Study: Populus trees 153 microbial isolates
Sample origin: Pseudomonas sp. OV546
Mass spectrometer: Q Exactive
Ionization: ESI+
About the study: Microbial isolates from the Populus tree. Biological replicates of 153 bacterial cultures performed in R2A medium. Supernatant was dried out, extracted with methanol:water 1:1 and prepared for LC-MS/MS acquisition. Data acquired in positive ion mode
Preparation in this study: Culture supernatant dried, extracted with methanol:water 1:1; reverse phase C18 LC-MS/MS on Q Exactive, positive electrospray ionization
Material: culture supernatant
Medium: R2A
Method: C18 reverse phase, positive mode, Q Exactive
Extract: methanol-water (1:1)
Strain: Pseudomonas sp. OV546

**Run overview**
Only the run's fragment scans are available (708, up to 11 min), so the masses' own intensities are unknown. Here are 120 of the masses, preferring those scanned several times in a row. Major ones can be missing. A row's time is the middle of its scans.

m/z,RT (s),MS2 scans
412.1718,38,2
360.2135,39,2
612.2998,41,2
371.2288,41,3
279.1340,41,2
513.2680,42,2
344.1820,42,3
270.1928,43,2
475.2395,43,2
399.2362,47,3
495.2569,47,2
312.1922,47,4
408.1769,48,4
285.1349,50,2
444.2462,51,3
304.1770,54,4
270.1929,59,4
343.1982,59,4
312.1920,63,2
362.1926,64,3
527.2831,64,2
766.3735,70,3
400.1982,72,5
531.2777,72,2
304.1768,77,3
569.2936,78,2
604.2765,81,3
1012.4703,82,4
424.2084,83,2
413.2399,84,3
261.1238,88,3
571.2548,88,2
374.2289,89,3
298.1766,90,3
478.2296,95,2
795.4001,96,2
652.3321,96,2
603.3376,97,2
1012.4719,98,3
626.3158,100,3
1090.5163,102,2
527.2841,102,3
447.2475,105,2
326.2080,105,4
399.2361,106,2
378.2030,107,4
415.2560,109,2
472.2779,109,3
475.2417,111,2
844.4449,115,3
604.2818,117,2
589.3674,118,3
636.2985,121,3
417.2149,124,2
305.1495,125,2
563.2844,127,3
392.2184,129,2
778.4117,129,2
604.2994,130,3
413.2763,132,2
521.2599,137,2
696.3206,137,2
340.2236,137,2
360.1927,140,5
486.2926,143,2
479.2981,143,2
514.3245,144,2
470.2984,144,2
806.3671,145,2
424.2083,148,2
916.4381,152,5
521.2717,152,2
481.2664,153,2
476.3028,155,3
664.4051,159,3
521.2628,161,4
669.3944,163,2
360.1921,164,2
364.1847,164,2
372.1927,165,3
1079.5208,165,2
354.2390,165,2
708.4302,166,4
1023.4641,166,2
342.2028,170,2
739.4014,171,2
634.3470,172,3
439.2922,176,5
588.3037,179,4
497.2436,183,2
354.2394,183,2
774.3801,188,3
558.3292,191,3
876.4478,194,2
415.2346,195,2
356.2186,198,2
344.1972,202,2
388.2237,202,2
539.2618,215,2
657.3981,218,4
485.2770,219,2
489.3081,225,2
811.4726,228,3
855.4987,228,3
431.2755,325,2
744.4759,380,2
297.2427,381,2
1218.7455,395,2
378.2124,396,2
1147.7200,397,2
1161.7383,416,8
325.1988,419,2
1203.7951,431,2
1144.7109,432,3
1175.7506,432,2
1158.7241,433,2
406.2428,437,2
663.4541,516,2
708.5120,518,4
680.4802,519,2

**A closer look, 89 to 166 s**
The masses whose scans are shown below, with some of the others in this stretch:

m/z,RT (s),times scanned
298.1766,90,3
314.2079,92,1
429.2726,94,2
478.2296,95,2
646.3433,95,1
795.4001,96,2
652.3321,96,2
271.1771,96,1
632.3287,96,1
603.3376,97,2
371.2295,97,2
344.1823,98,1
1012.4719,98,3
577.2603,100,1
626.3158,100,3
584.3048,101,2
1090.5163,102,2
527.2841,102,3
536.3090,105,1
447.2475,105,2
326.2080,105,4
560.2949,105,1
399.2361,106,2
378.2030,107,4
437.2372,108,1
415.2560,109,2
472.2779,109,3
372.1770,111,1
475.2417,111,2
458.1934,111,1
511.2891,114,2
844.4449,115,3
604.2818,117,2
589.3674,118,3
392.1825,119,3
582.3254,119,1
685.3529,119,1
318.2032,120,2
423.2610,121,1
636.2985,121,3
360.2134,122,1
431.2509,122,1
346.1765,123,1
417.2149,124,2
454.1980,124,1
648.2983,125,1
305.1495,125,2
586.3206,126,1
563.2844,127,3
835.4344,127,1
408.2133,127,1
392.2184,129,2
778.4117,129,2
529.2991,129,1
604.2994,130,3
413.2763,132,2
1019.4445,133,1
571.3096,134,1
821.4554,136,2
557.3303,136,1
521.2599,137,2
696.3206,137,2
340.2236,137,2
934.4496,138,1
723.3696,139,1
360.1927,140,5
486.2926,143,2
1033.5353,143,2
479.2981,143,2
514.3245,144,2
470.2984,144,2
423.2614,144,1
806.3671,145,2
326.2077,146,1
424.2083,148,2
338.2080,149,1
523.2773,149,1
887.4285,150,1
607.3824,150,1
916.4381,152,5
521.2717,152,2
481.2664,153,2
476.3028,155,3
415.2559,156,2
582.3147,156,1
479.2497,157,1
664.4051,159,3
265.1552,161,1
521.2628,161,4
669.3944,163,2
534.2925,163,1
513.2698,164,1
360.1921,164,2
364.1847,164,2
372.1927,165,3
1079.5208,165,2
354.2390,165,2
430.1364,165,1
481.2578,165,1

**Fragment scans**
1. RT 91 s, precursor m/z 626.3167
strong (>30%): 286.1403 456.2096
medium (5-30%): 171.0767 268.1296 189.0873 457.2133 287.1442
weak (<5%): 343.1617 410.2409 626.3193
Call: Tentative composition C27H44N7O10+.
Peaks:
  m/z 626.3193 precursor
  m/z 456.2096 C19H30N5O8+
  m/z 410.2409 C19H32N5O5+
  m/z 343.1617 C14H23N4O6+
  m/z 268.1296 C12H18N3O4+
  m/z 189.0873 C7H13N2O4+
  m/z 171.0767 C7H11N2O3+

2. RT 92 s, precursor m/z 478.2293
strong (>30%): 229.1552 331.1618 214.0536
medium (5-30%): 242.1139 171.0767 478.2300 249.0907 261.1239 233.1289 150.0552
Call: Likely formula C22H31N5O7 ([M+H]+, ion C22H32N5O7+).
Peaks:
  m/z 478.2300 precursor
  m/z 331.1618 C13H23N4O6+
  m/z 261.1239 C14H17N2O3+
  m/z 249.0907 C17H13O2+
  m/z 242.1139 C10H16N3O4+
  m/z 233.1289 C13H17N2O2+
  m/z 229.1552 C11H21N2O3+
  m/z 171.0767 C7H11N2O3+
  m/z 150.0552 C8H8NO2+

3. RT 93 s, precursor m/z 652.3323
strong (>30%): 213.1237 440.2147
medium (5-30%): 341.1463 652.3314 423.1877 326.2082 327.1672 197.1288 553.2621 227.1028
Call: Likely formula C29H45N7O10 ([M+H]+, ion C29H46N7O10+).
Peaks:
  m/z 652.3314 precursor
  m/z 553.2621 C24H37N6O9+ (C5H9NO lost)
  m/z 440.2147 C19H30N5O7+
  m/z 423.1877 C19H27N4O7+
  m/z 341.1463 C14H21N4O6+
  m/z 327.1672 C14H23N4O5+
  m/z 227.1028 C10H15N2O4+
  m/z 213.1237 C10H17N2O3+
  m/z 197.1288 C10H17N2O2+

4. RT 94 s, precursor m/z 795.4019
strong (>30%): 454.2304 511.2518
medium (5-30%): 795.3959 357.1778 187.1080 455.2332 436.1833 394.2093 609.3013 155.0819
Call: Small ions: 155.0819 C7H11N2O2+. No confident formula. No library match.

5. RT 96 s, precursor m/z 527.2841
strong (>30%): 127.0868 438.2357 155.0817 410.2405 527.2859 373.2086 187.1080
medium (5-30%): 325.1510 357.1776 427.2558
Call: Tentative composition C23H39N6O8+. A better scan would help confirm this.
Peaks:
  m/z 527.2859 precursor
  m/z 438.2357 C20H32N5O6+ (C3H7NO2 lost)
  m/z 427.2558 C20H35N4O6+
  m/z 410.2405 C19H32N5O5+
  m/z 373.2086 C16H29N4O6+
  m/z 357.1776 C15H25N4O6+
  m/z 325.1510 C14H21N4O5+
  m/z 187.1080 C8H15N2O3+
  m/z 155.0817 C7H11N2O2+
  m/z 127.0868 C6H11N2O+

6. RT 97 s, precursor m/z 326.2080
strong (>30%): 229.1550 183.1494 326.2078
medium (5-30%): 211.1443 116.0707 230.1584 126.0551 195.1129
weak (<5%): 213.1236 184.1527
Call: Likely formula C16H27N3O4 ([M+H]+, ion C16H28N3O4+). Likely class: Polypeptides.
Peaks:
  m/z 326.2078 precursor
  m/z 229.1550 C11H21N2O3+ (C5H7NO lost)
  m/z 211.1443 C11H19N2O2+
  m/z 195.1129 C10H15N2O2+
  m/z 183.1494 C10H19N2O+
  m/z 126.0551 C6H8NO2+
  m/z 116.0707 C5H10NO2+
Candidates for C16H27N3O4 [M+H]+, with the chance of each:
  Pro-Ile-Pro, CCC(C)C(NC(=O)C1CCCN1)C(=O)N1CCCC1C(=O)O (0.20)
  Pro-Pro-Ile, CCC(C)C(NC(=O)C1CCCN1C(=O)C1CCCN1)C(=O)O (0.11)
  Pro-Leu-Pro, CC(C)CC(NC(=O)C1CCCN1)C(=O)N1CCCC1C(=O)O (0.08)
  Pro-Pro-Leu, CC(C)CC(NC(=O)C1CCCN1C(=O)C1CCCN1)C(=O)O (0.05)
  something else (0.56)

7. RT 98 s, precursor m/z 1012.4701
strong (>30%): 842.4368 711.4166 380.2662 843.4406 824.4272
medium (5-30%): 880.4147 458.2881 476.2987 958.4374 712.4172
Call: Precursor loses 3 H2O to 958.4374. No confident formula. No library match.

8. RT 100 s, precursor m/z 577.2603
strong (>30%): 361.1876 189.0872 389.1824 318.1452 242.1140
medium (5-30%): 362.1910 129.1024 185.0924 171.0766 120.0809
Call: Likely formula C26H36N6O9 ([M+H]+, ion C26H37N6O9+).
Peaks:
  m/z 361.1876 C18H25N4O4+
  m/z 318.1452 C16H20N3O4+
  m/z 242.1140 C10H16N3O4+
  m/z 189.0872 C7H13N2O4+
  m/z 185.0924 C8H13N2O3+
  m/z 171.0766 C7H11N2O3+
  m/z 120.0809 C8H10N+

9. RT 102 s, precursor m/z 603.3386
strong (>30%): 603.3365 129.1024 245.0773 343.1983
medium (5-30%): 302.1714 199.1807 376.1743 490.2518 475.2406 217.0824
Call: Likely formula C26H46N6O10 ([M+H]+, ion C26H47N6O10+).
Peaks:
  m/z 603.3365 precursor
  m/z 490.2518 C20H36N5O9+
  m/z 475.2406 C20H35N4O9+
  m/z 376.1743 C17H28O9+•
  m/z 343.1983 C15H27N4O5+
  m/z 302.1714 C13H24N3O5+
  m/z 245.0773 C9H13N2O6+
  m/z 217.0824 C8H13N2O5+
  m/z 199.1807 C11H23N2O+

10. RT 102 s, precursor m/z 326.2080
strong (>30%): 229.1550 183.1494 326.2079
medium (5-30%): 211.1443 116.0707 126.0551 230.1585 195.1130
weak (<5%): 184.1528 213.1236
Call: Likely formula C16H27N3O4 ([M+H]+, ion C16H28N3O4+). Likely class: Polypeptides.
Peaks:
  m/z 326.2079 precursor
  m/z 229.1550 C11H21N2O3+ (C5H7NO lost)
  m/z 211.1443 C11H19N2O2+
  m/z 195.1130 C10H15N2O2+
  m/z 183.1494 C10H19N2O+
  m/z 126.0551 C6H8NO2+
  m/z 116.0707 C5H10NO2+
Candidates for C16H27N3O4 [M+H]+, with the chance of each:
  Pro-Ile-Pro, CCC(C)C(NC(=O)C1CCCN1)C(=O)N1CCCC1C(=O)O (0.20)
  Pro-Pro-Ile, CCC(C)C(NC(=O)C1CCCN1C(=O)C1CCCN1)C(=O)O (0.11)
  Pro-Leu-Pro, CC(C)CC(NC(=O)C1CCCN1)C(=O)N1CCCC1C(=O)O (0.08)
  Pro-Pro-Leu, CC(C)CC(NC(=O)C1CCCN1C(=O)C1CCCN1)C(=O)O (0.05)
  something else (0.56)

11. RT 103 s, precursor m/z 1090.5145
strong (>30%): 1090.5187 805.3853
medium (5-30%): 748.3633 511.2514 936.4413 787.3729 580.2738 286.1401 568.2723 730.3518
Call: No confident formula. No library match.

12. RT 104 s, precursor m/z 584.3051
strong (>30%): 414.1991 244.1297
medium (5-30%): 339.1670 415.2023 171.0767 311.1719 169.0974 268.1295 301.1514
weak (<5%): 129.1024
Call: Tentative composition C25H42N7O9+.
Peaks:
  m/z 414.1991 C17H28N5O7+
  m/z 339.1670 C15H23N4O5+
  m/z 311.1719 C14H23N4O4+
  m/z 301.1514 C12H21N4O5+
  m/z 268.1295 C12H18N3O4+
  m/z 244.1297 C10H18N3O4+
  m/z 171.0767 C7H11N2O3+
  m/z 169.0974 C8H13N2O2+

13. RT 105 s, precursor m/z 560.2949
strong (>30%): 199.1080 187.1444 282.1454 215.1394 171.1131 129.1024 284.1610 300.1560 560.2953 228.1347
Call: Likely formula C24H41N5O10 ([M+H]+, ion C24H42N5O10+).
Peaks:
  m/z 560.2953 precursor
  m/z 300.1560 C13H22N3O5+
  m/z 284.1610 C13H22N3O4+
  m/z 282.1454 C13H20N3O4+
  m/z 228.1347 C10H18N3O3+
  m/z 215.1394 C10H19N2O3+
  m/z 199.1080 C9H15N2O3+
  m/z 187.1444 C9H19N2O2+
  m/z 171.1131 C8H15N2O2+

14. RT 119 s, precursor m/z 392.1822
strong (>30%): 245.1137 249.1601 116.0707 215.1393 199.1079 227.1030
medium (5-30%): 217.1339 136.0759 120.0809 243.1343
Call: Likely formula C19H25N3O6 ([M+H]+, ion C19H26N3O6+).
Peaks:
  m/z 249.1601 C14H21N2O2+
  m/z 245.1137 C10H17N2O5+
  m/z 243.1343 C11H19N2O4+
  m/z 227.1030 C10H15N2O4+
  m/z 217.1339 C13H17N2O+
  m/z 215.1393 C10H19N2O3+
  m/z 199.1079 C9H15N2O3+
  m/z 136.0759 C8H10NO+
  m/z 120.0809 C8H10N+
  m/z 116.0707 C5H10NO2+

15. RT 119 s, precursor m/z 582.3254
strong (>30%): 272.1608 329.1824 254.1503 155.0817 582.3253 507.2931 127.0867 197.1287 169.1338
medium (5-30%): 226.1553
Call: Likely formula C26H43N7O8 ([M+H]+, ion C26H44N7O8+).
Peaks:
  m/z 582.3253 precursor
  m/z 507.2931 C24H39N6O6+ (C2H5NO2 lost)
  m/z 329.1824 C14H25N4O5+
  m/z 272.1608 C12H22N3O4+
  m/z 254.1503 C12H20N3O3+
  m/z 226.1553 C11H20N3O2+
  m/z 197.1287 C10H17N2O2+
  m/z 169.1338 C9H17N2O+
  m/z 155.0817 C7H11N2O2+
  m/z 127.0867 C6H11N2O+

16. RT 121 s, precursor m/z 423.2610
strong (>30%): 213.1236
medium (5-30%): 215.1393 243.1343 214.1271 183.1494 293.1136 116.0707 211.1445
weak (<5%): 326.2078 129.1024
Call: Likely formula C21H34N4O5 ([M+H]+, ion C21H35N4O5+). Likely class: Polypeptides.
Peaks:
  m/z 293.1136 C14H17N2O5+
  m/z 243.1343 C11H19N2O4+
  m/z 215.1393 C10H19N2O3+
  m/z 213.1236 C10H17N2O3+
  m/z 211.1445 C11H19N2O2+
  m/z 183.1494 C10H19N2O+
  m/z 116.0707 C5H10NO2+
Candidates for C21H34N4O5 [M+H]+, with the chance of each:
  CCC(C)C(NC(=O)C1CCCN1)C(=O)N1CCCC1C(=O)N1CCCC1C(=O)O (in silico) (0.07)
  CC(C)CC(NC(=O)C1CCCN1)C(=O)N1CCCC1C(=O)N1CCCC1C(=O)O (in silico) (0.04)
  something else (0.89)

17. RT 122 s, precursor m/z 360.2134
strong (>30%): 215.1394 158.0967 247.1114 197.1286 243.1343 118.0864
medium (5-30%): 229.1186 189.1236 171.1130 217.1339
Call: Likely formula C16H29N3O6 ([M+H]+, ion C16H30N3O6+).
Peaks:
  m/z 243.1343 C11H19N2O4+
  m/z 229.1186 C10H17N2O4+
  m/z 217.1339 C13H17N2O+
  m/z 215.1394 C10H19N2O3+
  m/z 197.1286 C10H17N2O2+
  m/z 189.1236 C8H17N2O3+
  m/z 171.1130 C8H15N2O2+
  m/z 158.0967 C11H12N+
  m/z 118.0864 C5H12NO2+

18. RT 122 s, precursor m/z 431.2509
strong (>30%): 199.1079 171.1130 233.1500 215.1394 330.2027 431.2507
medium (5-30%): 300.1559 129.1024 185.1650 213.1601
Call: Likely formula C19H34N4O7 ([M+H]+, ion C19H35N4O7+).
Peaks:
  m/z 431.2507 precursor
  m/z 330.2027 C15H28N3O5+
  m/z 300.1559 C13H22N3O5+
  m/z 233.1500 C10H21N2O4+
  m/z 215.1394 C10H19N2O3+
  m/z 213.1601 C11H21N2O2+
  m/z 199.1079 C9H15N2O3+
  m/z 185.1650 C10H21N2O+
  m/z 171.1130 C8H15N2O2+

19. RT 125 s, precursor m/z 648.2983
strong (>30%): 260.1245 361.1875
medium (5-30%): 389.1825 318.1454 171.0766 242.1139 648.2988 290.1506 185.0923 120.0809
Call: Likely formula C29H41N7O10 ([M+H]+, ion C29H42N7O10+).
Peaks:
  m/z 648.2988 precursor
  m/z 361.1875 C18H25N4O4+
  m/z 290.1506 C15H20N3O3+
  m/z 260.1245 C10H18N3O5+
  m/z 242.1139 C10H16N3O4+
  m/z 185.0923 C8H13N2O3+
  m/z 171.0766 C7H11N2O3+
  m/z 120.0809 C8H10N+

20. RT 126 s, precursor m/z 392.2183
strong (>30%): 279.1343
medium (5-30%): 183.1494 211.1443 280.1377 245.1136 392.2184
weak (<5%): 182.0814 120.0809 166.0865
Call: Composition C20H30N3O5+; not identified further. May be an in-source fragment.
Peaks:
  m/z 392.2184 precursor
  m/z 279.1343 C14H19N2O4+
  m/z 245.1136 C10H17N2O5+
  m/z 211.1443 C11H19N2O2+
  m/z 183.1494 C10H19N2O+

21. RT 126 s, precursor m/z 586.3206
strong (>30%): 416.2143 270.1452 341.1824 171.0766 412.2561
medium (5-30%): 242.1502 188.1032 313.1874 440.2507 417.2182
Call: Likely formula C25H43N7O9 ([M+H]+, ion C25H44N7O9+).
Peaks:
  m/z 440.2507 C20H34N5O6+
  m/z 416.2143 C17H30N5O7+
  m/z 341.1824 C15H25N4O5+
  m/z 313.1874 C14H25N4O4+
  m/z 270.1452 C12H20N3O4+
  m/z 242.1502 C11H20N3O3+
  m/z 188.1032 C7H14N3O3+
  m/z 171.0766 C7H11N2O3+

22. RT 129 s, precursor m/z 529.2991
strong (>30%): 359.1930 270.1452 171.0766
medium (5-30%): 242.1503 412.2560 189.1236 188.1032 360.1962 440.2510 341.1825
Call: Likely formula C23H40N6O8 ([M+H]+, ion C23H41N6O8+).
Peaks:
  m/z 440.2510 C20H34N5O6+ (C3H7NO2 lost)
  m/z 412.2560 C19H34N5O5+
  m/z 359.1930 C15H27N4O6+
  m/z 341.1825 C15H25N4O5+
  m/z 270.1452 C12H20N3O4+
  m/z 242.1503 C11H20N3O3+
  m/z 189.1236 C8H17N2O3+
  m/z 188.1032 C7H14N3O3+
  m/z 171.0766 C7H11N2O3+

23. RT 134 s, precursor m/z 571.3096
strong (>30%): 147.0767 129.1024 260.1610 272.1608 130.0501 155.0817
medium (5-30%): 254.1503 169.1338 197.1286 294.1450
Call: Likely formula C25H42N6O9 ([M+H]+, ion C25H43N6O9+).
Peaks:
  m/z 294.1450 C14H20N3O4+
  m/z 272.1608 C12H22N3O4+
  m/z 260.1610 C11H22N3O4+
  m/z 254.1503 C12H20N3O3+
  m/z 197.1286 C10H17N2O2+
  m/z 169.1338 C9H17N2O+
  m/z 155.0817 C7H11N2O2+
  m/z 147.0767 C5H11N2O3+
  m/z 130.0501 C5H8NO3+

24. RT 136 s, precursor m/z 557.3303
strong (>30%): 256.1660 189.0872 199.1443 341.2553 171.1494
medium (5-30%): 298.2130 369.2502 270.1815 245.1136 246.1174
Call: Likely formula C25H44N6O8 ([M+H]+, ion C25H45N6O8+).
Peaks:
  m/z 369.2502 C18H33N4O4+
  m/z 341.2553 C17H33N4O3+
  m/z 298.2130 C15H28N3O3+
  m/z 270.1815 C13H24N3O3+
  m/z 256.1660 C12H22N3O3+
  m/z 245.1136 C10H17N2O5+
  m/z 199.1443 C10H19N2O2+
  m/z 189.0872 C7H13N2O4+
  m/z 171.1494 C9H19N2O+

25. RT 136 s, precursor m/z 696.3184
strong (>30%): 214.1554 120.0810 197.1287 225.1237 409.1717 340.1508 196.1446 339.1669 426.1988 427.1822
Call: Likely formula C30H45N7O12 ([M+H]+, ion C30H46N7O12+).
Peaks:
  m/z 339.1669 C15H23N4O5+
  m/z 225.1237 C11H17N2O3+
  m/z 214.1554 C10H20N3O2+
  m/z 197.1287 C10H17N2O2+
  m/z 196.1446 C10H18N3O+
  m/z 120.0810 C8H10N+

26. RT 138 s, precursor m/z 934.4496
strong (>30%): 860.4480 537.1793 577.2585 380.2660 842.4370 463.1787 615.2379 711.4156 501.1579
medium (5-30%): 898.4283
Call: Precursor loses 2 H2O to 898.4283, C2H2O3 to 860.4480. No confident formula. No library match.

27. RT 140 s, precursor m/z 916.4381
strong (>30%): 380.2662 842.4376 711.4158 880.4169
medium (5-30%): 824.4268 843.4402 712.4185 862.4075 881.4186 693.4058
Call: Precursor loses 2 H2O to 880.4169, 3 H2O to 862.4075, C2H2O3 to 842.4376. No confident formula. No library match.

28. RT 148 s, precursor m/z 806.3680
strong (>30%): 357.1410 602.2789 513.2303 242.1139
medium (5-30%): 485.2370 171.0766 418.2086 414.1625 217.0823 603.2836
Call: Small ions: 171.0766 C7H11N2O3+. No confident formula. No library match.

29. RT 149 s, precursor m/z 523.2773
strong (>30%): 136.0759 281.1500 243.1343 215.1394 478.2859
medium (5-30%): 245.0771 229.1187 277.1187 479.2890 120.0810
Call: Likely formula C25H38N4O8 ([M+H]+, ion C25H39N4O8+).
Peaks:
  m/z 281.1500 C14H21N2O4+
  m/z 277.1187 C14H17N2O4+
  m/z 245.0771 C9H13N2O6+
  m/z 243.1343 C11H19N2O4+
  m/z 229.1187 C10H17N2O4+
  m/z 215.1394 C10H19N2O3+
  m/z 136.0759 C8H10NO+
  m/z 120.0810 C8H10N+

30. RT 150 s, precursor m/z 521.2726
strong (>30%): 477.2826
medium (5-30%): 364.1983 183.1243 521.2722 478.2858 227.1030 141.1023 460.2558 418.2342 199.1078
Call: Tentative composition C24H37N6O7+.
Peaks:
  m/z 521.2722 precursor
  m/z 477.2826 C23H37N6O5+ (CO2 lost)
  m/z 460.2558 C23H34N5O5+ (CH3NO2 lost)
  m/z 418.2342 C22H32N3O5+
  m/z 364.1983 C17H26N5O4+
  m/z 227.1030 C10H15N2O4+
  m/z 199.1078 C9H15N2O3+
  m/z 183.1243 C8H15N4O+
  m/z 141.1023 C7H13N2O+

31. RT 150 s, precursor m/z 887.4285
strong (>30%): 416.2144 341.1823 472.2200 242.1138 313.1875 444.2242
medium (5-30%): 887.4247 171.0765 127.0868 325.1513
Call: Likely formula C40H58N10O13 ([M+H]+, ion C40H59N10O13+).
Peaks:
  m/z 887.4247 precursor
  m/z 242.1138 C10H16N3O4+
  m/z 171.0765 C7H11N2O3+
  m/z 127.0868 C6H11N2O+

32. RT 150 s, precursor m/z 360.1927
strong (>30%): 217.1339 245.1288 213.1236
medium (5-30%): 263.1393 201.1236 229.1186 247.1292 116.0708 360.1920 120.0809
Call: [M+H]+ of C19H25N3O4; probably Phe-Pro-Pro, NC(Cc1ccccc1)C(=O)N1CCCC1C(=O)N1CCCC1C(=O)O or a near isomer.
Peaks:
  m/z 360.1920 precursor
  m/z 263.1393 C14H19N2O3+ (C5H7NO lost)
  m/z 245.1288 C14H17N2O2+
  m/z 229.1186 C10H17N2O4+
  m/z 217.1339 C13H17N2O+
  m/z 213.1236 C10H17N2O3+
  m/z 201.1236 C9H17N2O3+
  m/z 120.0809 C8H10N+
  m/z 116.0708 C5H10NO2+

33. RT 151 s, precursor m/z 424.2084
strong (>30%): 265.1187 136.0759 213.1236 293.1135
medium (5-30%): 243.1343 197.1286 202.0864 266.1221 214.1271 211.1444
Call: Tentatively Tyr-Leu-Glu, CC(C)CC(NC(=O)C(N)Cc1ccc(O)cc1)C(=O)NC(CCC(=O)O)C(=O)O or a related isomer (C20H29N3O7, [M+H]+).
Peaks:
  m/z 293.1135 C14H17N2O5+
  m/z 265.1187 C13H17N2O4+
  m/z 243.1343 C11H19N2O4+
  m/z 213.1236 C10H17N2O3+
  m/z 211.1444 C11H19N2O2+
  m/z 202.0864 C12H12NO2+
  m/z 197.1286 C10H17N2O2+
  m/z 136.0759 C8H10NO+

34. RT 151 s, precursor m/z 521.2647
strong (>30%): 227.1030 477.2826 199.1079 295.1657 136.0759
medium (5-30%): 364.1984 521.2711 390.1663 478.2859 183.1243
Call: Small ions: 136.0759 C8H10NO+. No confident formula. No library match.

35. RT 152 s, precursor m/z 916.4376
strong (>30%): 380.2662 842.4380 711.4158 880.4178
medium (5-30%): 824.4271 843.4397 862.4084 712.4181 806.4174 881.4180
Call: Precursor loses 2 H2O to 880.4178, 3 H2O to 862.4084, C2H2O3 to 842.4380. No confident formula. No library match.

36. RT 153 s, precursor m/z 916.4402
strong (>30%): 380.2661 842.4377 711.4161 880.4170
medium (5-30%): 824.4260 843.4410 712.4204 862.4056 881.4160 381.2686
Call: Precursor loses 2 H2O to 880.4170, C2H2O3 to 842.4377. No confident formula. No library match.

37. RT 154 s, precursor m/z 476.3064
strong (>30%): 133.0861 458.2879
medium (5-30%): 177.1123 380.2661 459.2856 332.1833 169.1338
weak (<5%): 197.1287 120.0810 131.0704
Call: Composition C20H46NO11+; not identified further. A better scan would help confirm this.
Peaks:
  m/z 380.2661 C18H38NO7+
  m/z 177.1123 C8H17O4+
  m/z 133.0861 C6H13O3+
  m/z 131.0704 C6H11O3+

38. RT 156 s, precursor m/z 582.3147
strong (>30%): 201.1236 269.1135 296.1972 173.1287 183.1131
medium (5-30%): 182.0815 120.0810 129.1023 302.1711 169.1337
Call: Small ions: 173.1287 C8H17N2O2+, 169.1337 C9H17N2O+, 120.0810 C8H10N+. Ranked ion formulas (unconfirmed): C30H45N3NaO7+, score 0.09. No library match.

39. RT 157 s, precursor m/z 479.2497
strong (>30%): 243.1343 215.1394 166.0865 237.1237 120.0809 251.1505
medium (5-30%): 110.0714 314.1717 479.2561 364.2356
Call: Likely formula C23H34N4O7 ([M+H]+, ion C23H35N4O7+).
Peaks:
  m/z 479.2561 precursor
  m/z 364.2356 C20H32N2O4+•
  m/z 314.1717 C14H24N3O5+
  m/z 251.1505 C12H19N4O2+
  m/z 243.1343 C11H19N2O4+
  m/z 237.1237 C12H17N2O3+
  m/z 215.1394 C10H19N2O3+
  m/z 166.0865 C9H12NO2+
  m/z 120.0809 C8H10N+
  m/z 110.0714 C5H8N3+

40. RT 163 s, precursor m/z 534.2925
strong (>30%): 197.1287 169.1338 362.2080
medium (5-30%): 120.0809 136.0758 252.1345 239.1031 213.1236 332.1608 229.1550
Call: Likely formula C26H39N5O7 ([M+H]+, ion C26H40N5O7+).
Peaks:
  m/z 362.2080 C19H28N3O4+
  m/z 332.1608 C17H22N3O4+
  m/z 252.1345 C12H18N3O3+
  m/z 239.1031 C11H15N2O4+
  m/z 229.1550 C11H21N2O3+
  m/z 213.1236 C10H17N2O3+
  m/z 197.1287 C10H17N2O2+
  m/z 169.1338 C9H17N2O+
  m/z 136.0758 C8H10NO+
  m/z 120.0809 C8H10N+

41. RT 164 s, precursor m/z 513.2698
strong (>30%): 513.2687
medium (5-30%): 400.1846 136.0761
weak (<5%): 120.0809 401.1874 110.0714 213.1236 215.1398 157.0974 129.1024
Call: Likely formula C25H38N4O6 ([M+Na]+, ion C25H38N4NaO6+).
Peaks:
  m/z 513.2687 precursor
  m/z 400.1846 C19H27N3NaO5+
  m/z 215.1398 C10H19N2O3+
  m/z 213.1236 C10H17N2O3+
  m/z 157.0974 C7H13N2O2+
  m/z 136.0761 C8H10NO+
  m/z 120.0809 C8H10N+
  m/z 110.0714 C5H8N3+

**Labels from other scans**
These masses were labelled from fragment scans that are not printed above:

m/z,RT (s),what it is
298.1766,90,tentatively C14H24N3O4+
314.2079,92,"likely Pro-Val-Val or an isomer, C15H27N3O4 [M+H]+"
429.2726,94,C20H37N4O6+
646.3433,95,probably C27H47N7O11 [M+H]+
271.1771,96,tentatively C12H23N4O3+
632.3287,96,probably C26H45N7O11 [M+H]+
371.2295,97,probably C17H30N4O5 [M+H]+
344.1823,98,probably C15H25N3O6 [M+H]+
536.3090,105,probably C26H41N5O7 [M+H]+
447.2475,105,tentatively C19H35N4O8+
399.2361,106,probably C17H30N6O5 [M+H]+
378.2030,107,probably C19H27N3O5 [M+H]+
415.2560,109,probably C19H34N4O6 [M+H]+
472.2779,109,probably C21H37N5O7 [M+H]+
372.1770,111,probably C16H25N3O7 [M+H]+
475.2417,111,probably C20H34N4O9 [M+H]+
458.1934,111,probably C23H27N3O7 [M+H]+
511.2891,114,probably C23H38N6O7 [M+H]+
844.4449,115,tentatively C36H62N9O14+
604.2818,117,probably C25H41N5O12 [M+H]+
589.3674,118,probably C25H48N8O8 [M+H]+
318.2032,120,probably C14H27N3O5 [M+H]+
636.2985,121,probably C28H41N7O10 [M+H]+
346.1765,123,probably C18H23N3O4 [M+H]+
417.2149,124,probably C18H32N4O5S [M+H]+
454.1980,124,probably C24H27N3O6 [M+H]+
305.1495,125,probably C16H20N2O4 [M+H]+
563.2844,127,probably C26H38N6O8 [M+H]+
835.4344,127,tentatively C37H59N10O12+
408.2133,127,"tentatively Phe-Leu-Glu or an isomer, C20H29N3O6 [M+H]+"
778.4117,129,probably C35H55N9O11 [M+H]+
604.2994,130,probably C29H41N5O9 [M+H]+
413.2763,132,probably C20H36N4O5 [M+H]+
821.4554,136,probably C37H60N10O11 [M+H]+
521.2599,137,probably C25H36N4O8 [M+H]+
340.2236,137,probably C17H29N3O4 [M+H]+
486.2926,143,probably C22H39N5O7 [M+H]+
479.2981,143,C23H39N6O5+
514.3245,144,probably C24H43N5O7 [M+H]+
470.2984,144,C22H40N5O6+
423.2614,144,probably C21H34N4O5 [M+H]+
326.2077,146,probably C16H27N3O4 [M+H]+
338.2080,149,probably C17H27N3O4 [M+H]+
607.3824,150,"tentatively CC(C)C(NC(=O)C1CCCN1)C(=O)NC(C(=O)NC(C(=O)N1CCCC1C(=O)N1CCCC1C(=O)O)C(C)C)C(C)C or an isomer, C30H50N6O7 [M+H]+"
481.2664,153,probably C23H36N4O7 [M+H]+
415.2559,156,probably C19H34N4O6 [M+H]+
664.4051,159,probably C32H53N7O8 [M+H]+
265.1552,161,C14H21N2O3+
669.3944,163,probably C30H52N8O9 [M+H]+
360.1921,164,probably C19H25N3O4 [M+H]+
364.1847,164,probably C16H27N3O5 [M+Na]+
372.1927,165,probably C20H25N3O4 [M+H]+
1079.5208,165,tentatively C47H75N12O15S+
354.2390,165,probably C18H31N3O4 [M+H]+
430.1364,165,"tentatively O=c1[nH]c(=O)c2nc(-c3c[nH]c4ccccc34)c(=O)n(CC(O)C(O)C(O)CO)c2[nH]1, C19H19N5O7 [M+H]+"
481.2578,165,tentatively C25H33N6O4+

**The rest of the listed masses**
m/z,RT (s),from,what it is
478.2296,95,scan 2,probably C22H31N5O7 [M+H]+
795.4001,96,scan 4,unknown
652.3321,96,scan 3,probably C29H45N7O10 [M+H]+
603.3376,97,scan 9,probably C26H46N6O10 [M+H]+
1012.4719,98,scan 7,unknown
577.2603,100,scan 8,probably C26H36N6O9 [M+H]+
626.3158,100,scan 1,tentatively C27H44N7O10+
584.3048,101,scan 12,tentatively C25H42N7O9+
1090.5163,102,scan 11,unknown
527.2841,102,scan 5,tentatively C23H39N6O8+
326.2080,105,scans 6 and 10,probably C16H27N3O4 [M+H]+
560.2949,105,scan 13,probably C24H41N5O10 [M+H]+
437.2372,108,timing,probably [M+Na]+ of the molecule that gives 415.2560 (C19H34N4O6)
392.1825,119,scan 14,probably C19H25N3O6 [M+H]+
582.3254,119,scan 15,probably C26H43N7O8 [M+H]+
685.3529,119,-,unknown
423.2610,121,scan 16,probably C21H34N4O5 [M+H]+
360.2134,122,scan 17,probably C16H29N3O6 [M+H]+
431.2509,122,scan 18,probably C19H34N4O7 [M+H]+
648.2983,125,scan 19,probably C29H41N7O10 [M+H]+
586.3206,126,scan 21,probably C25H43N7O9 [M+H]+
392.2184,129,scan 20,C20H30N3O5+
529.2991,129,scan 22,probably C23H40N6O8 [M+H]+
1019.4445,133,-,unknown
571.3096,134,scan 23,probably C25H42N6O9 [M+H]+
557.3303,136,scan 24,probably C25H44N6O8 [M+H]+
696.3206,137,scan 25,probably C30H45N7O12 [M+H]+
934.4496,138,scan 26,unknown
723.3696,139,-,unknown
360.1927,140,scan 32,"likely Phe-Pro-Pro or an isomer, C19H25N3O4 [M+H]+"
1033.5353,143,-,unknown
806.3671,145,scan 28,unknown
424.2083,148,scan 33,"tentatively Tyr-Leu-Glu or an isomer, C20H29N3O7 [M+H]+"
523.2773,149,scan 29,probably C25H38N4O8 [M+H]+
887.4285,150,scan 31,probably C40H58N10O13 [M+H]+
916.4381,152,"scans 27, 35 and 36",unknown
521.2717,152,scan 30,tentatively C24H37N6O7+
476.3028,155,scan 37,probably C20H46NO11+
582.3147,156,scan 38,unknown
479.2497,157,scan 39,probably C23H34N4O7 [M+H]+
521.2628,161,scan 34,unknown
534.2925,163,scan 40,probably C26H39N5O7 [M+H]+
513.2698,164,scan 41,probably C25H38N4O6 [M+Na]+

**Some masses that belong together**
- At 109 s, 2 masses probably come from one molecule, C19H34N4O6: 415.2560 [M+H]+ and 437.2372 [M+Na]+.